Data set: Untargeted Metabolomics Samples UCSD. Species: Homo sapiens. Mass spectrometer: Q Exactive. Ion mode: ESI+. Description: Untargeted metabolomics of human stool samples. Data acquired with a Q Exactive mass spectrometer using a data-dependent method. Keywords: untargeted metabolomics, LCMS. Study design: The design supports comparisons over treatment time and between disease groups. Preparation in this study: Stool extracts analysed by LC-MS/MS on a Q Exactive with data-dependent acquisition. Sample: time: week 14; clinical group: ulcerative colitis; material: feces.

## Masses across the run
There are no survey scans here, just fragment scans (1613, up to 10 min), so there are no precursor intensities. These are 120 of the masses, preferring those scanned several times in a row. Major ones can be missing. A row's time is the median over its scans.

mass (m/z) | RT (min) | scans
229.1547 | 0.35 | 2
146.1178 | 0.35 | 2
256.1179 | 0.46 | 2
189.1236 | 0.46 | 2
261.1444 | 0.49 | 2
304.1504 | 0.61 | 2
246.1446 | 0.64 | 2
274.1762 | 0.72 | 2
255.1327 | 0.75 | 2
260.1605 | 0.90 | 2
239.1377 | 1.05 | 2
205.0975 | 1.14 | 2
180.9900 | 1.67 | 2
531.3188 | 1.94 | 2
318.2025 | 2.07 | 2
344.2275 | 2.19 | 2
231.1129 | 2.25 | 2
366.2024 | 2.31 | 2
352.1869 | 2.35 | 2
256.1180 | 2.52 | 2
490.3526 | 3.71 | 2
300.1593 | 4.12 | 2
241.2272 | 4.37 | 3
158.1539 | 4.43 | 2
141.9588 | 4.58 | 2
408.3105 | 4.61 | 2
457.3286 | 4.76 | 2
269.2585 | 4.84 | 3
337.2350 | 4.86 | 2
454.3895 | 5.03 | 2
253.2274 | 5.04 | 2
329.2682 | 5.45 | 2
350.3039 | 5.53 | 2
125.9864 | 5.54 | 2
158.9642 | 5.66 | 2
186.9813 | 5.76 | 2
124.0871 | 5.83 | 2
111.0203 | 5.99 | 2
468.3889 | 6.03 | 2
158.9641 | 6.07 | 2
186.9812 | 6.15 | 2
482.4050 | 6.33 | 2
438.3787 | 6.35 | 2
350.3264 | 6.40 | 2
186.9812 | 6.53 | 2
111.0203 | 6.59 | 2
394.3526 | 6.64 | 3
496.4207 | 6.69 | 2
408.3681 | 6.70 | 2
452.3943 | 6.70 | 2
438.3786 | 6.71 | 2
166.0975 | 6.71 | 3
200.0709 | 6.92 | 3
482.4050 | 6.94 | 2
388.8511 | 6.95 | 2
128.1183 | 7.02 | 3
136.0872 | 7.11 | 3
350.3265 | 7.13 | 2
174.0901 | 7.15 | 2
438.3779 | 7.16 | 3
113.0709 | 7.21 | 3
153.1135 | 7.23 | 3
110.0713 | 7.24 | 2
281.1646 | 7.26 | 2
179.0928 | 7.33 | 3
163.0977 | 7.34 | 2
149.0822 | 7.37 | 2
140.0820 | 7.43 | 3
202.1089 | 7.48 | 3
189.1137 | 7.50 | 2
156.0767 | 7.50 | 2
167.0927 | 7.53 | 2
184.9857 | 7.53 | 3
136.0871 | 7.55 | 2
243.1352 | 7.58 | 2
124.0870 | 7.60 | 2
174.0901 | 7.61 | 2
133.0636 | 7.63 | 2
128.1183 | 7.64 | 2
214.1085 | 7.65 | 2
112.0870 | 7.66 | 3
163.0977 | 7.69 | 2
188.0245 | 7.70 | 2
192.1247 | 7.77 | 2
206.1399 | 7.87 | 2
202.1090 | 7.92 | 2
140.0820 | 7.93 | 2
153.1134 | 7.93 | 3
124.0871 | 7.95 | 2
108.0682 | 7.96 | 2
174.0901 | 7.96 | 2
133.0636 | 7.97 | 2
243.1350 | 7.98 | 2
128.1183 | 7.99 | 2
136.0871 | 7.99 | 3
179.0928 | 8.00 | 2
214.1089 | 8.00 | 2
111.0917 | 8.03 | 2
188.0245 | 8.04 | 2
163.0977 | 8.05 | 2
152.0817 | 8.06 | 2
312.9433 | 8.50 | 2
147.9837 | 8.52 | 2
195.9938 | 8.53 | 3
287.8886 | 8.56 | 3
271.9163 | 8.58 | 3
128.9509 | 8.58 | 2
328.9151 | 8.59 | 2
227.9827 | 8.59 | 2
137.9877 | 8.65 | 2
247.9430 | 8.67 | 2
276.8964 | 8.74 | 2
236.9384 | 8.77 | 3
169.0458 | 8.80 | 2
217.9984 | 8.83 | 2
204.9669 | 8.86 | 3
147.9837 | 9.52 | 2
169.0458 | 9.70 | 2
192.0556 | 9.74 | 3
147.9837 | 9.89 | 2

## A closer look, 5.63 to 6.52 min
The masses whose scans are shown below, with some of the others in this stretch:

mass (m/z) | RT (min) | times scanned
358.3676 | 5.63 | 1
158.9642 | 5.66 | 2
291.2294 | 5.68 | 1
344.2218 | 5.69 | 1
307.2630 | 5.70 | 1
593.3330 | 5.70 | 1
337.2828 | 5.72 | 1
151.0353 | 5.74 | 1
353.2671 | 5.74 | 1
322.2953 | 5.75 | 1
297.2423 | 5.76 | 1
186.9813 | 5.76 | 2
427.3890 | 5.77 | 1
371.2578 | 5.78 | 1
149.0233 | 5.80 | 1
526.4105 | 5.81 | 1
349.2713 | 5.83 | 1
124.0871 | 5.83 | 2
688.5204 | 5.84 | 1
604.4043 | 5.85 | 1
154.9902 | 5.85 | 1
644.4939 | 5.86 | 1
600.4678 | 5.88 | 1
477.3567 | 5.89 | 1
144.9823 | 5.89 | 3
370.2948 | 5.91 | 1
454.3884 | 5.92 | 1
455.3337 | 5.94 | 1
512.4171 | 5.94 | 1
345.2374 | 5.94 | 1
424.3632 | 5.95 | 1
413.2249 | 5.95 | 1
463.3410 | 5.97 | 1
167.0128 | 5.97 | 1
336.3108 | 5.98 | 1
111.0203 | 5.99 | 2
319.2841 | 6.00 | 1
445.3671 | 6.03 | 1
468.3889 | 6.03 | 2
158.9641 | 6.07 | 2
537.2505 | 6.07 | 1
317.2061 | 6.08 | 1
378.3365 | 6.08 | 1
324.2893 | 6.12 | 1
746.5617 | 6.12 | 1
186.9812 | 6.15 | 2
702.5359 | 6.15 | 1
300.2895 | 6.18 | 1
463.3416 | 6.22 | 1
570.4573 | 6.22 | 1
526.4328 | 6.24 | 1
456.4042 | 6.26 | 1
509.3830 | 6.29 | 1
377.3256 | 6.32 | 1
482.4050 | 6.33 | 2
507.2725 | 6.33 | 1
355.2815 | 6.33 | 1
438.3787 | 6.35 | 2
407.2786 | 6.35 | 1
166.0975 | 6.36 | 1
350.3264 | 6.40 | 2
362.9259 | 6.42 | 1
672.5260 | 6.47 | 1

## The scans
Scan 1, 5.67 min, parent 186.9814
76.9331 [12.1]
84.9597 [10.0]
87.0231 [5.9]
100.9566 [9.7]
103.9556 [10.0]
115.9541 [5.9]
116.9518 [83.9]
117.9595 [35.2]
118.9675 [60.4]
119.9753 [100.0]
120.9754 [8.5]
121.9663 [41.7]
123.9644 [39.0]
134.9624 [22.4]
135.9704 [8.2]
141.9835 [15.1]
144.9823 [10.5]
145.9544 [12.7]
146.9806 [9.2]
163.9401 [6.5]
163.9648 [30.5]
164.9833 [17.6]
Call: Reads as inorganic or metal-containing ion. Confidence 0.80.

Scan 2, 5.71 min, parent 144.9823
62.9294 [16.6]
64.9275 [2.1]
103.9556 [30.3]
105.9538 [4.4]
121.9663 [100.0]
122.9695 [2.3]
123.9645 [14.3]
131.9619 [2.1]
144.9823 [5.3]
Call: Reads as inorganic or metal-containing ion. Confidence 0.80.

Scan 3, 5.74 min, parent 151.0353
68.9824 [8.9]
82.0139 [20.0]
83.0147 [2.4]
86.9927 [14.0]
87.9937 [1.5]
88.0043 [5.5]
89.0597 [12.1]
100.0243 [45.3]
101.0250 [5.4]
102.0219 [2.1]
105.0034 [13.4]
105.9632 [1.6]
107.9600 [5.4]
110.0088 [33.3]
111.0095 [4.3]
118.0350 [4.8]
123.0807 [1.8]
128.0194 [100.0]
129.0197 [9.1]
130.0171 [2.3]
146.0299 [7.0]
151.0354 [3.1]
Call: Likely magnesium adduct ion: MgC5H7N2O2+. Confidence 0.79.

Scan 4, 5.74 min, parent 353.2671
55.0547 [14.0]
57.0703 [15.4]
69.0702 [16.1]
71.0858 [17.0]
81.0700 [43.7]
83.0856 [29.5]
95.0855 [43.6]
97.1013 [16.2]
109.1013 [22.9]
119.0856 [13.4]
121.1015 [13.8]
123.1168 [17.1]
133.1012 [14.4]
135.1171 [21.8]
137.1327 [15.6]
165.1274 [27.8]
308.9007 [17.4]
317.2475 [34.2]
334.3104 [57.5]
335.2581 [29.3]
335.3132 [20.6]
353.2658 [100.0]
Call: Mass differences fit H2O to 335.2581, 2 H2O to 317.2475. Fragments with one fitting formula: 165.1274 C11H17O+, 137.1327 C10H17+, 135.1171 C10H15+, 133.1012 C10H13+, 123.1168 C9H15+, 121.1015 C9H13+, 119.0856 C9H11+, 109.1013 C8H13+, 97.1013 C7H13+, 95.0855 C7H11+, 83.0856 C6H11+, 81.0700 C6H9+, 71.0858 C5H11+, 69.0702 C5H9+, 57.0703 C4H9+, 55.0547 C4H7+.

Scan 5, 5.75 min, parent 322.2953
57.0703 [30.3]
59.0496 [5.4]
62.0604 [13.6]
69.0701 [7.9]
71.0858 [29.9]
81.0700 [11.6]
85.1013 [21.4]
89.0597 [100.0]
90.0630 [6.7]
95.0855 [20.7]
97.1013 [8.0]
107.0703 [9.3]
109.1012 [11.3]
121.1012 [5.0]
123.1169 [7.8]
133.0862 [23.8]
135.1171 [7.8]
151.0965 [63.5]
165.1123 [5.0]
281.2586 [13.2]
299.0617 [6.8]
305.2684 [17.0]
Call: Tentatively 2-[2-(2-undecoxyethoxy)ethoxy]ethanol, CCCCCCCCCCCOCCOCCOCCO or a related isomer (C17H36O4, [M+NH4]+). Confidence 0.69.
Annotated peaks:
  305.2684 C17H37O4+ loss of NH3
  165.1123 C7H17O4+ loss of C10H23N
  151.0965 C6H15O4+ loss of C11H25N
  135.1171 C10H15+
  123.1169 C9H15+
  121.1012 C9H13+
  109.1012 C8H13+
  107.0703 C4H11O3+
  97.1013 C7H13+
  95.0855 C7H11+
  85.1013 C6H13+
  81.0700 C6H9+
  71.0858 C5H11+
  69.0701 C5H9+
  59.0496 C3H7O+
  57.0703 C4H9+

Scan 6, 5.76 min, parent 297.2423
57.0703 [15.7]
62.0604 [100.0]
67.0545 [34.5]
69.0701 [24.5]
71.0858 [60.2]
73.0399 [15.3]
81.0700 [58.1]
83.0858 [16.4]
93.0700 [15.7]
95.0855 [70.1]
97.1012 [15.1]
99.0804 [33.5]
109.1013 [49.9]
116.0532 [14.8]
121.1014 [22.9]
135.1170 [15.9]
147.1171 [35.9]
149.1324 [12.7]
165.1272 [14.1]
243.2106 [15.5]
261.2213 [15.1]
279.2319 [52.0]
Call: The ion is C18H33O3+. Confidence 1.00.
Annotated peaks:
  279.2319 C18H31O2+ loss of H2O
  261.2213 C18H29O+ loss of 2 H2O
  243.2106 C18H27+ loss of 3 H2O
  165.1272 C11H17O+ loss of C7H16O2
  149.1324 C11H17+ loss of C7H16O3
  147.1171 C11H15+
  135.1170 C10H15+ loss of C8H18O3
  121.1014 C9H13+ loss of C9H20O3
  109.1013 C8H13+ loss of C10H20O3
  99.0804 C6H11O+ loss of C12H22O2
  97.1012 C7H13+
  95.0855 C7H11+
  93.0700 C7H9+
  83.0858 C6H11+
  81.0700 C6H9+
  71.0858 C5H11+
  69.0701 C5H9+
  67.0545 C5H7+
  57.0703 C4H9+

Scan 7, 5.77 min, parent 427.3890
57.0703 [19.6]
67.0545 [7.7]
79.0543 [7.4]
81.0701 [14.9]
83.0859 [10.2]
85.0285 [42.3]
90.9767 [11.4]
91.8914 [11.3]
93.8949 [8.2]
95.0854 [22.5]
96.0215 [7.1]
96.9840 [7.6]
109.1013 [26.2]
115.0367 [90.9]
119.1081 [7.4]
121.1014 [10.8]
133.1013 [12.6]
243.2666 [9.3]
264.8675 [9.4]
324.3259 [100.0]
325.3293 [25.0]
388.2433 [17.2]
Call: The ion is C25H51N2O3+. Confidence 0.99.
Candidates for C25H50N2O3 [M+H]+, with the chance of each:
  carboxymethyl-dimethyl-[3-(octadecanoylamino)propyl]azanium, CCCCCCCCCCCCCCCCCC(=O)NCCC[N+](C)(C)CC(=O)[O-] (53%)
  CC(C)CCCCCCCCCCCCCCC(=O)NCCC[N+](C)(C)CC(=O)[O-] (5%)
  none of these (42%)
Annotated peaks:
  324.3259 C21H42NO+ loss of C4H9NO2
  133.1013 C10H13+
  121.1014 C9H13+
  109.1013 C8H13+
  95.0854 C7H11+
  85.0285 C4H5O2+
  83.0859 C6H11+
  81.0701 C6H9+
  79.0543 C6H7+
  67.0545 C5H7+
  57.0703 C4H9+

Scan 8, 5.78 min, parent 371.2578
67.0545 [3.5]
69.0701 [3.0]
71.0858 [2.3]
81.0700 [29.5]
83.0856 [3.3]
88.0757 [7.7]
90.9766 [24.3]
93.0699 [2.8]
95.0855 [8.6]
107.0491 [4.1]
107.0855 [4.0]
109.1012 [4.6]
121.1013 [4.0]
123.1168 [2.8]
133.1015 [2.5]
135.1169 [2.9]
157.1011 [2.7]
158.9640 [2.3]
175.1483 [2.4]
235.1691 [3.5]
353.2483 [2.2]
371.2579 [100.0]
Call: Ion formula probably C24H35O3+. Confidence 0.74.
Candidates, with the chance of each:
  3-oxochola-4,6-dien-24-oate, CC(CCC(=O)O)C1CCC2C3C=CC4=CC(=O)CCC4(C)C3CCC12C as [M+H]+ (13%)
  CC(CCC(=O)O)C1CCC2C3C(=O)C=C4C=CCCC4(C)C3CCC12C as [M+H]+ (in silico) (6%)
  CC12CCC(O)CC1=CC(=O)C1C2CCC2(C)C1CC(O)C2C1=CCCC1 as [M+H]+ (4%)
  3beta-Hydroxy-7-oxochol-5-en-24-oic Acid, CC(CCC(=O)O)C1CCC2C3C(=O)C=C4CC(O)CCC4(C)C3CCC12C as [M+H-H2O]+ (4%)
  none of these (73%)
Annotated peaks:
  371.2579 precursor
  353.2483 C24H33O2+ loss of H2O
  235.1691 C15H23O2+ loss of C9H12O
  175.1483 C13H19+ loss of C11H16O3
  157.1011 C12H13+
  135.1169 C10H15+
  133.1015 C10H13+
  123.1168 C9H15+
  121.1013 C9H13+
  109.1012 C8H13+
  107.0855 C8H11+
  107.0491 C7H7O+
  95.0855 C7H11+
  93.0699 C7H9+
  83.0856 C6H11+
  81.0700 C6H9+
  71.0858 C5H11+
  69.0701 C5H9+
  67.0545 C5H7+

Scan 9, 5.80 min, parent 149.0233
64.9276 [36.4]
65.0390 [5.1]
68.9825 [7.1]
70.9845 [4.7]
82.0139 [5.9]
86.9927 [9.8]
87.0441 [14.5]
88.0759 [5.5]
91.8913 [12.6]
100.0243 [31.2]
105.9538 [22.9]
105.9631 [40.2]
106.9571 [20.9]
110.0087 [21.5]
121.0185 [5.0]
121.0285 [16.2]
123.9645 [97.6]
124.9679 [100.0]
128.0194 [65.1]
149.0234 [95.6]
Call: Ion formula probably C8H5O3+. Possibly formed in the source. Much of the strong signal is not assigned to this ion.

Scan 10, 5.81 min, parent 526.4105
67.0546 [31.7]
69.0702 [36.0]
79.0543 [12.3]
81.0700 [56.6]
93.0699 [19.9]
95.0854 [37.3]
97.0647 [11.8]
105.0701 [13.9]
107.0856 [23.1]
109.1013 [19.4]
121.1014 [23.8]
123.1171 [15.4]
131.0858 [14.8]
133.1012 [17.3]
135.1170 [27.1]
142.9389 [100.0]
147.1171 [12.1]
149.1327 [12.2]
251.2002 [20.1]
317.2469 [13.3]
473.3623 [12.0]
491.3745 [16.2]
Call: Ion formula probably C30H56NO6+. Confidence 0.59.
Annotated peaks:
  491.3745 C30H51O5+ loss of H2O + NH3
  473.3623 C30H49O4+ loss of 2 H2O + NH3
  251.2002 C16H27O2+
  149.1327 C11H17+
  147.1171 C11H15+
  135.1170 C10H15+
  133.1012 C10H13+
  131.0858 C10H11+
  123.1171 C9H15+
  121.1014 C9H13+
  109.1013 C8H13+
  107.0856 C8H11+
  105.0701 C8H9+
  97.0647 C6H9O+
  95.0854 C7H11+
  93.0699 C7H9+
  81.0700 C6H9+
  79.0543 C6H7+
  69.0702 C5H9+
  67.0546 C5H7+

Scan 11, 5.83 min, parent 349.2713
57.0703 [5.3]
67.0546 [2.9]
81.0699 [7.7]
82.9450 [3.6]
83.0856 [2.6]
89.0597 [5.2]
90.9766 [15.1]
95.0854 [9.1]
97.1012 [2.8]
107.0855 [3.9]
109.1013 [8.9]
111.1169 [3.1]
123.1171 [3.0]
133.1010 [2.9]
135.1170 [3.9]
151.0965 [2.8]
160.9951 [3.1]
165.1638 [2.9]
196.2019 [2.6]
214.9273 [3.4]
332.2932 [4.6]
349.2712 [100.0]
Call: Ion formula probably C20H38NaO3+. This ion alone may not settle the call. Confidence 0.88.
Annotated peaks:
  349.2712 precursor
  165.1638 C12H21+ loss of C8H17NaO3
  135.1170 C10H15+
  133.1010 C10H13+
  123.1171 C9H15+
  111.1169 C8H15+
  109.1013 C8H13+
  107.0855 C8H11+
  97.1012 C7H13+
  95.0854 C7H11+
  83.0856 C6H11+
  81.0699 C6H9+
  67.0546 C5H7+
  57.0703 C4H9+

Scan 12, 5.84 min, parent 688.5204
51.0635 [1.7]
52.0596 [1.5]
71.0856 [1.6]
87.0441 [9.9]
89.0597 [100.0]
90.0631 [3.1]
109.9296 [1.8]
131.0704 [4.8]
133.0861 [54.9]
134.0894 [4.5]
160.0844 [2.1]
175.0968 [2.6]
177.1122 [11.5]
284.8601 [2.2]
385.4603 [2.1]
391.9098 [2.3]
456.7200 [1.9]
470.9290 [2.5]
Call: Ion C34H74NO12+, likely [M+NH4]+ of C34H70O12; structure open. Confidence 0.86. Class: Organooxygen compounds.
Candidates for C34H70O12 [M+NH4]+, with the chance of each:
  CCCCCCCCCCCCOCCOCCOCCOCCOCCOCCOCCOCCOCCOCCOCCO (36%)
  CCCCCCCCCCC(C)OCCOCCOCCOCCOCCOCCOCCOCCOCCOCCOCCO (in silico) (4%)
  none of these (60%)
Annotated peaks:
  177.1122 C8H17O4+
  133.0861 C6H13O3+
  131.0704 C6H11O3+
  89.0597 C4H9O2+
  87.0441 C4H7O2+

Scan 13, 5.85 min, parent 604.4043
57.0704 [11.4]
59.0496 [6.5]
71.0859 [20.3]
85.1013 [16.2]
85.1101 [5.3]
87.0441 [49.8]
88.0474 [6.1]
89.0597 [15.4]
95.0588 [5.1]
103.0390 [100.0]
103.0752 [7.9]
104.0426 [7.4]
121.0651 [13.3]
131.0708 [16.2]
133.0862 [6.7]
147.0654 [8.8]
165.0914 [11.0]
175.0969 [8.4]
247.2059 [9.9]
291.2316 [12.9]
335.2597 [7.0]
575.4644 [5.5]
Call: Tentatively CCCCCCCCCc1ccc(OCCOCCOCCOCCOCCOCCOCCOCC(=O)O)cc1 or a related isomer (C31H54O10, [M+NH4]+). Confidence 0.52. Class: Phenol ethers.
Candidates for C31H54O10 [M+NH4]+, with the chance of each:
  CCCCCCCCCc1ccc(OCCOCCOCCOCCOCCOCCOCCOCC(=O)O)cc1 (39%)
  CCC(C)CCC(CC)c1ccc(OCCOCCOCCOCCOCCOCCOCCOCC(=O)O)cc1 (5%)
  CCCCCCC(C)(C)c1ccc(OCCOCCOCCOCCOCCOCCOCCOCC(=O)O)cc1 (in silico) (3%)
  none of these (53%)
Annotated peaks:
  291.2316 C19H31O2+
  247.2059 C17H27O+
  175.0969 C8H15O4+
  165.0914 C10H13O2+
  147.0654 C6H11O4+
  133.0862 C6H13O3+
  131.0708 C6H11O3+
  121.0651 C8H9O+
  103.0752 C5H11O2+
  103.0390 C4H7O3+
  89.0597 C4H9O2+
  87.0441 C4H7O2+
  85.1013 C6H13+
  71.0859 C5H11+
  59.0496 C3H7O+
  57.0704 C4H9+

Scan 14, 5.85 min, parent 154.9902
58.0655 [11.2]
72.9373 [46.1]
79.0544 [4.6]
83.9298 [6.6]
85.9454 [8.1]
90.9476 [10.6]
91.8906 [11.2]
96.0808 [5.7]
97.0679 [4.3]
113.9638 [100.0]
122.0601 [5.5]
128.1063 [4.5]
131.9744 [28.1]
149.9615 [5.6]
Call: Reads as inorganic or metal-containing ion. Confidence 0.80.

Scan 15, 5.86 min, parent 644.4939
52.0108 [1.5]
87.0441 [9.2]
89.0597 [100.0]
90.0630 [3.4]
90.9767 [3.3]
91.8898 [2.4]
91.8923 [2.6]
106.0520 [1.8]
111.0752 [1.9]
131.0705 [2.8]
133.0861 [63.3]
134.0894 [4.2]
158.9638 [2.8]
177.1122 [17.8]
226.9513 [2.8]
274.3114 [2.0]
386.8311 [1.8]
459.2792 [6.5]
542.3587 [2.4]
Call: Ion C32H70NO11+, likely [M+NH4]+ of C32H66O11; structure open. Confidence 0.88.
Candidates for C32H66O11 [M+NH4]+, with the chance of each:
  CCCCCCCCCCCCOCCOCCOCCOCCOCCOCCOCCOCCOCCOCCO (37%)
  CC(C)CC(C)CC(CC(C)C)OCCOCCOCCOCCOCCOCCOCCOCCOCCOCCO (6%)
  CCCCCCCCCCC(C)OCCOCCOCCOCCOCCOCCOCCOCCOCCOCCO (in silico) (4%)
  none of these (53%)
Annotated peaks:
  459.2792 C20H43O11+ loss of C12H27N
  177.1122 C8H17O4+
  133.0861 C6H13O3+
  89.0597 C4H9O2+
  87.0441 C4H7O2+

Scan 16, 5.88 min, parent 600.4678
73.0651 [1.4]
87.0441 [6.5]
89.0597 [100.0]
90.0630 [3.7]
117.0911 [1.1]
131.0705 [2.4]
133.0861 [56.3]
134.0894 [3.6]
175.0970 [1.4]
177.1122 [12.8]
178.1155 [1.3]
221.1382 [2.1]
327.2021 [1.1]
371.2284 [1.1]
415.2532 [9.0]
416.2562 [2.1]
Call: Likely Polidocanol, CCCCCCCCCCCCOCCOCCOCCOCCOCCOCCOCCOCCOCCO or a close isomer (C30H62O10, [M+NH4]+). Confidence 0.86.
Annotated peaks:
  415.2532 C18H39O10+ loss of C12H27N
  177.1122 C8H17O4+
  133.0861 C6H13O3+
  89.0597 C4H9O2+
  87.0441 C4H7O2+

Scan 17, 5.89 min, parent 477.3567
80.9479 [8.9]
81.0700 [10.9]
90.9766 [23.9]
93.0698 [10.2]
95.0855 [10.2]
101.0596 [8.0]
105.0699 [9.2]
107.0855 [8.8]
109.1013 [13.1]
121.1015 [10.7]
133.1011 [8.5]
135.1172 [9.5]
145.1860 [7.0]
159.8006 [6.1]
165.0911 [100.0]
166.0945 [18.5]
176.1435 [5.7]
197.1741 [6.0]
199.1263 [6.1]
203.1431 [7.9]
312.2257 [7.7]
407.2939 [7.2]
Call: Ion C29H49O5+, likely [M+H]+ of C29H48O5; structure open. This scan alone may not settle the call. Confidence 0.77.
Candidates for C29H48O5 [M+H]+, with the chance of each:
  CC1=C(C)C(=O)C(CCC(C)(O)CCCC(C)CCCC(C)CCCC(C)C(=O)O)=C(C)C1=O (16%)
  none of these (84%)
Annotated peaks:
  407.2939 C28H39O2+
  203.1431 C14H19O+
  165.0911 C10H13O2+
  135.1172 C10H15+
  133.1011 C10H13+
  121.1015 C9H13+
  109.1013 C8H13+
  107.0855 C8H11+
  105.0699 C8H9+
  101.0596 C5H9O2+
  95.0855 C7H11+
  93.0698 C7H9+
  81.0700 C6H9+

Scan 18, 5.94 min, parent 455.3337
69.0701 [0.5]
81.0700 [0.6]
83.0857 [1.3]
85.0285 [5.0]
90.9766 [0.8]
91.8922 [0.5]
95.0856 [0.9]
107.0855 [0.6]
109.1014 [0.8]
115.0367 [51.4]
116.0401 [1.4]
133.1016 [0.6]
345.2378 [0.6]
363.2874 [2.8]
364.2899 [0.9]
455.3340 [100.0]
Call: Ion C24H48NaO6+, likely [M+Na]+ of C24H48O6; structure open. Confidence 0.98.
Annotated peaks:
  455.3340 precursor
  363.2874 C21H40NaO3+ loss of C3H8O3
  115.0367 C3H8NaO3+
  85.0285 C4H5O2+

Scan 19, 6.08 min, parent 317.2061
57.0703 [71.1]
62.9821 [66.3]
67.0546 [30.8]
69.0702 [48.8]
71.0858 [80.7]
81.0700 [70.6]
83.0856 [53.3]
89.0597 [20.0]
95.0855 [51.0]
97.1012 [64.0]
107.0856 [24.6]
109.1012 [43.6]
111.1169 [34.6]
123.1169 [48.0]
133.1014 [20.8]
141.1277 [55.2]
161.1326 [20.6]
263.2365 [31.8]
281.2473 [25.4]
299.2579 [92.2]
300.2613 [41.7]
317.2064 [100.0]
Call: Fragments with one fitting formula: 161.1326 C12H17+, 141.1277 C9H17O+, 133.1014 C10H13+, 123.1169 C9H15+, 111.1169 C8H15+, 109.1012 C8H13+, 107.0856 C8H11+, 97.1012 C7H13+, 95.0855 C7H11+, 89.0597 C4H9O2+, 83.0856 C6H11+, 81.0700 C6H9+, 71.0858 C5H11+, 69.0702 C5H9+, 67.0546 C5H7+, 57.0703 C4H9+. Often a marker: 89.0597 (polyethylene glycol unit); isomers are possible.

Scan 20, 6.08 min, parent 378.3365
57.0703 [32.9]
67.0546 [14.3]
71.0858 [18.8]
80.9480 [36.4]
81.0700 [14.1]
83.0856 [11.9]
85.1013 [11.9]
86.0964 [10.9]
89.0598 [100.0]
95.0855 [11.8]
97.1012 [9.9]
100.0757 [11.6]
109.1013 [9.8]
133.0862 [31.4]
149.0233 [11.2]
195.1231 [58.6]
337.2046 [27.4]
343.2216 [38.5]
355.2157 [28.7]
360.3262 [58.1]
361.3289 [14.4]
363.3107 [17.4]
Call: The ion is C24H44NO2+. Confidence 0.97.
Annotated peaks:
  360.3262 C24H42NO+ loss of H2O
  109.1013 C8H13+
  100.0757 C5H10NO+
  97.1012 C7H13+
  95.0855 C7H11+
  86.0964 C5H12N+
  85.1013 C6H13+
  83.0856 C6H11+
  81.0700 C6H9+
  71.0858 C5H11+
  67.0546 C5H7+
  57.0703 C4H9+

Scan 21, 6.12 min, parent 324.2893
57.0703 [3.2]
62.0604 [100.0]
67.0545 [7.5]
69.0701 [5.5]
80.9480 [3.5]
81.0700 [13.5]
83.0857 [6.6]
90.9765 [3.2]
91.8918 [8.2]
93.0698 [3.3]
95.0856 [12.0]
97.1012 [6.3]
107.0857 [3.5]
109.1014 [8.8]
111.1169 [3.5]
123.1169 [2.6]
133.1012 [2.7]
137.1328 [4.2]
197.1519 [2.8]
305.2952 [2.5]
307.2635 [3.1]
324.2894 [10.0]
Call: [M+H]+ of NAE 18:2, C20H37NO2. Confidence 0.95.
Annotated peaks:
  324.2894 precursor
  137.1328 C10H17+ loss of C10H21NO2
  109.1014 C8H13+
  97.1012 C7H13+
  95.0856 C7H11+
  83.0857 C6H11+
  81.0700 C6H9+
  69.0701 C5H9+
  67.0545 C5H7+
  62.0604 C2H8NO+

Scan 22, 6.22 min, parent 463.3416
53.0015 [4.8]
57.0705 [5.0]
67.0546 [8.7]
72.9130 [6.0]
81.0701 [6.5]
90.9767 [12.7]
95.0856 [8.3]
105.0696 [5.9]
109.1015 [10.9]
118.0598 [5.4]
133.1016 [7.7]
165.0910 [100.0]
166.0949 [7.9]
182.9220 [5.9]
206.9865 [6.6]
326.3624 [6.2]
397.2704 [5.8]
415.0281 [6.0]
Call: The ion is C28H47O5+. Confidence 0.95.
Candidates, with the chance of each:
  ecraprost, CCCCCC(O)C=CC1C(CCCCCCC(=O)OCCCC)=C(OC(=O)CCC)CC1O as [M+H-H2O]+ (9%)
  Dolichosterone, C=C(C(C)C)C(O)C(O)C(C)C1CCC2C3CC(=O)C4CC(O)C(O)CC4(C)C3CCC12C as [M+H]+ (3%)
  none of these (88%)
Annotated peaks:
  165.0910 C10H13O2+
  133.1016 C10H13+
  109.1015 C8H13+
  105.0696 C8H9+
  95.0856 C7H11+
  81.0701 C6H9+
  67.0546 C5H7+
  57.0705 C4H9+
  53.0015 C3HO+

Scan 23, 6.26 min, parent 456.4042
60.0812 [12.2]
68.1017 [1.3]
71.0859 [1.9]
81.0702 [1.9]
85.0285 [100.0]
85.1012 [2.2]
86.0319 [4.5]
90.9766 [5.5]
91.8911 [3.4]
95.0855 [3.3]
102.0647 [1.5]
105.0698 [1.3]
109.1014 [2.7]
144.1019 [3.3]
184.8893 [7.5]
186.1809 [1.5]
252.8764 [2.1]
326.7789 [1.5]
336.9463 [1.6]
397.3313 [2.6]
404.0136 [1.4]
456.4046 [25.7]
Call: Fragments are those of a acylcarnitine. Mass fits CAR 20:0, C27H53NO4, as [M+H]+. The spectrum gives chain length, not branching or attachment site.
Annotated peaks:
  456.4046 precursor
  85.0285 C4H5O2+
  60.0812 C3H10N+

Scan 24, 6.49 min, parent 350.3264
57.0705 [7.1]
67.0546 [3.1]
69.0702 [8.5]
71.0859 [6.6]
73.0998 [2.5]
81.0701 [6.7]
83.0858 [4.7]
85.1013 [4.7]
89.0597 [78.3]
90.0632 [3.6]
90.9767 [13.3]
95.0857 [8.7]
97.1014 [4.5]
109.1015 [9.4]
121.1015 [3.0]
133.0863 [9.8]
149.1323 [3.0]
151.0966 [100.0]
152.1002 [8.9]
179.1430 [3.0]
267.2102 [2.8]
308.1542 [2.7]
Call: Ion C19H44NO4+, likely [M+NH4]+ of C19H40O4; structure open. Confidence 0.93.
Candidates for C19H40O4 [M+NH4]+, with the chance of each:
  2-[2-(2-tridecoxyethoxy)ethoxy]ethanol, CCCCCCCCCCCCCOCCOCCOCCO (50%)
  2-[2-(2-tridecan-2-yloxyethoxy)ethoxy]ethanol, CCCCCCCCCCCC(C)OCCOCCOCCO (9%)
  none of these (41%)
Annotated peaks:
  151.0966 C6H15O4+ loss of C13H29N
  109.1015 C8H13+
  97.1014 C7H13+
  95.0857 C7H11+
  85.1013 C6H13+
  83.0858 C6H11+
  81.0701 C6H9+
  71.0859 C5H11+
  69.0702 C5H9+
  57.0705 C4H9+

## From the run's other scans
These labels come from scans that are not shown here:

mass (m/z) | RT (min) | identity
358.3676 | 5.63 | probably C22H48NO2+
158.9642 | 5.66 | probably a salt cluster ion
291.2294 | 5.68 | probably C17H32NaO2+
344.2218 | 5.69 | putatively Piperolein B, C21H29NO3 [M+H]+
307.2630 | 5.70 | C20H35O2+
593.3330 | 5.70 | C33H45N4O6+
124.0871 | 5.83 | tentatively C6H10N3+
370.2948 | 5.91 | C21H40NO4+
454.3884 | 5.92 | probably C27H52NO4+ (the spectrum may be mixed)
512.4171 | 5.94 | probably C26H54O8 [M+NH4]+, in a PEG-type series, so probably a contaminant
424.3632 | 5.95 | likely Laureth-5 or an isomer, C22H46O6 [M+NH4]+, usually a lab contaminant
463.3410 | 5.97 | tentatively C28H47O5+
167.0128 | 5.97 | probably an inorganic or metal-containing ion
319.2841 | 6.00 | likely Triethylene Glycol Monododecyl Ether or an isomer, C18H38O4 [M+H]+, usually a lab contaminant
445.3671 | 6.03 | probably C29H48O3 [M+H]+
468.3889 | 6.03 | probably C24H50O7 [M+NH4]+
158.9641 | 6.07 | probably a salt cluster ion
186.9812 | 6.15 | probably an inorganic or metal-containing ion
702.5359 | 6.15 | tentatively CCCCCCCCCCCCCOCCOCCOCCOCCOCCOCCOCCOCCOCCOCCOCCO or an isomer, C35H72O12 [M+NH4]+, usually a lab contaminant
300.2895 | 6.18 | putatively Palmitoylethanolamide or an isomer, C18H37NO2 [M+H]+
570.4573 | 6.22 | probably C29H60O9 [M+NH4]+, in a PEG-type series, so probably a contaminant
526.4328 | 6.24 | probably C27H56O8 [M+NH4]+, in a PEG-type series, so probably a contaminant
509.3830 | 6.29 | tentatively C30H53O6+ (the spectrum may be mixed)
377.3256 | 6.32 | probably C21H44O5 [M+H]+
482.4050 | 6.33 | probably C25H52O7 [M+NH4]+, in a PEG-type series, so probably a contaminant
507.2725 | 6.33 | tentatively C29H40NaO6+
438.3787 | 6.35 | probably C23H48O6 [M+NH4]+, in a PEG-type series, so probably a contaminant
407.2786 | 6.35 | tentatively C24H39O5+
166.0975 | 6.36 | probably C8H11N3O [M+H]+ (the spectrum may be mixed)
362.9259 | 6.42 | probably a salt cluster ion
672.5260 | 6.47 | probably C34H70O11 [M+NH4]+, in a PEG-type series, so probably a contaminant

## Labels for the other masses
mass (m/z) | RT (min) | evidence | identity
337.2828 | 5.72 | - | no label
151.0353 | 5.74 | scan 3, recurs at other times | probably a magnesium adduct ion (perhaps background, or a peak's tail)
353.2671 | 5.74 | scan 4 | no label
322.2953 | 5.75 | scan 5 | tentatively 2-[2-(2-undecoxyethoxy)ethoxy]ethanol or an isomer, C17H36O4 [M+NH4]+, usually a lab contaminant
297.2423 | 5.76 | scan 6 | C18H33O3+
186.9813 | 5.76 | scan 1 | probably an inorganic or metal-containing ion
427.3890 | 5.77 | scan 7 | C25H51N2O3+
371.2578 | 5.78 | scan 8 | tentatively C24H35O3+
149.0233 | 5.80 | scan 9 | tentatively C8H5O3+ (the spectrum may be mixed)
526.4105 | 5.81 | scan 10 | tentatively C30H56NO6+
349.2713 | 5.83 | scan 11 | tentatively C20H38NaO3+
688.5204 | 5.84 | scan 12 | probably C34H70O12 [M+NH4]+, in a PEG-type series, so probably a contaminant
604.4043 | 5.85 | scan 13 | tentatively CCCCCCCCCc1ccc(OCCOCCOCCOCCOCCOCCOCCOCC(=O)O)cc1 or an isomer, C31H54O10 [M+NH4]+, usually a lab contaminant
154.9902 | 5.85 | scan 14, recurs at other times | probably an inorganic or metal-containing ion (perhaps background, or a peak's tail)
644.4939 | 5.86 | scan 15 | probably C32H66O11 [M+NH4]+, in a PEG-type series, so probably a contaminant
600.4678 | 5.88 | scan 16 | likely Polidocanol or an isomer, C30H62O10 [M+NH4]+, usually a lab contaminant
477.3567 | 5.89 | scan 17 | probably C29H48O5 [M+H]+
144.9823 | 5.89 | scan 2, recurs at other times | probably an inorganic or metal-containing ion (perhaps background, or a peak's tail)
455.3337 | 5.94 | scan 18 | probably C24H48O6 [M+Na]+
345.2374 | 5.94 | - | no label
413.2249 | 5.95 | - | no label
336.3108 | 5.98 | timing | probably [M+NH4]+ of the molecule that gives 319.2841 (likely Triethylene Glycol Monododecyl Ether or an isomer), usually a lab contaminant
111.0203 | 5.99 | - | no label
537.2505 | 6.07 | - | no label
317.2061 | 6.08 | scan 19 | no label
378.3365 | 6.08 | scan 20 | C24H44NO2+
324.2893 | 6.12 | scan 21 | NAE 18:2, C20H37NO2 [M+H]+
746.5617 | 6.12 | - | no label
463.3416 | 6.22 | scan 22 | C28H47O5+
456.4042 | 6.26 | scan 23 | CAR 20:0, C27H53NO4 [M+H]+
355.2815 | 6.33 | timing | probably [M+Na]+ of the molecule that gives 350.3264 (C19H40O4), in a PEG-type series, so probably a contaminant
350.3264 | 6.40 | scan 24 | probably C19H40O4 [M+NH4]+, in a PEG-type series, so probably a contaminant

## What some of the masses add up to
- At 6.00 min, 2 masses probably come from one molecule, likely Triethylene Glycol Monododecyl Ether or an isomer (C18H38O4), usually a lab contaminant: 319.2841 [M+H]+ and 336.3108 [M+NH4]+.
- At 6.40 min, 2 masses probably come from one molecule, C19H40O4, in a PEG-type series, so probably a contaminant: 350.3264 [M+NH4]+ and 355.2815 [M+Na]+.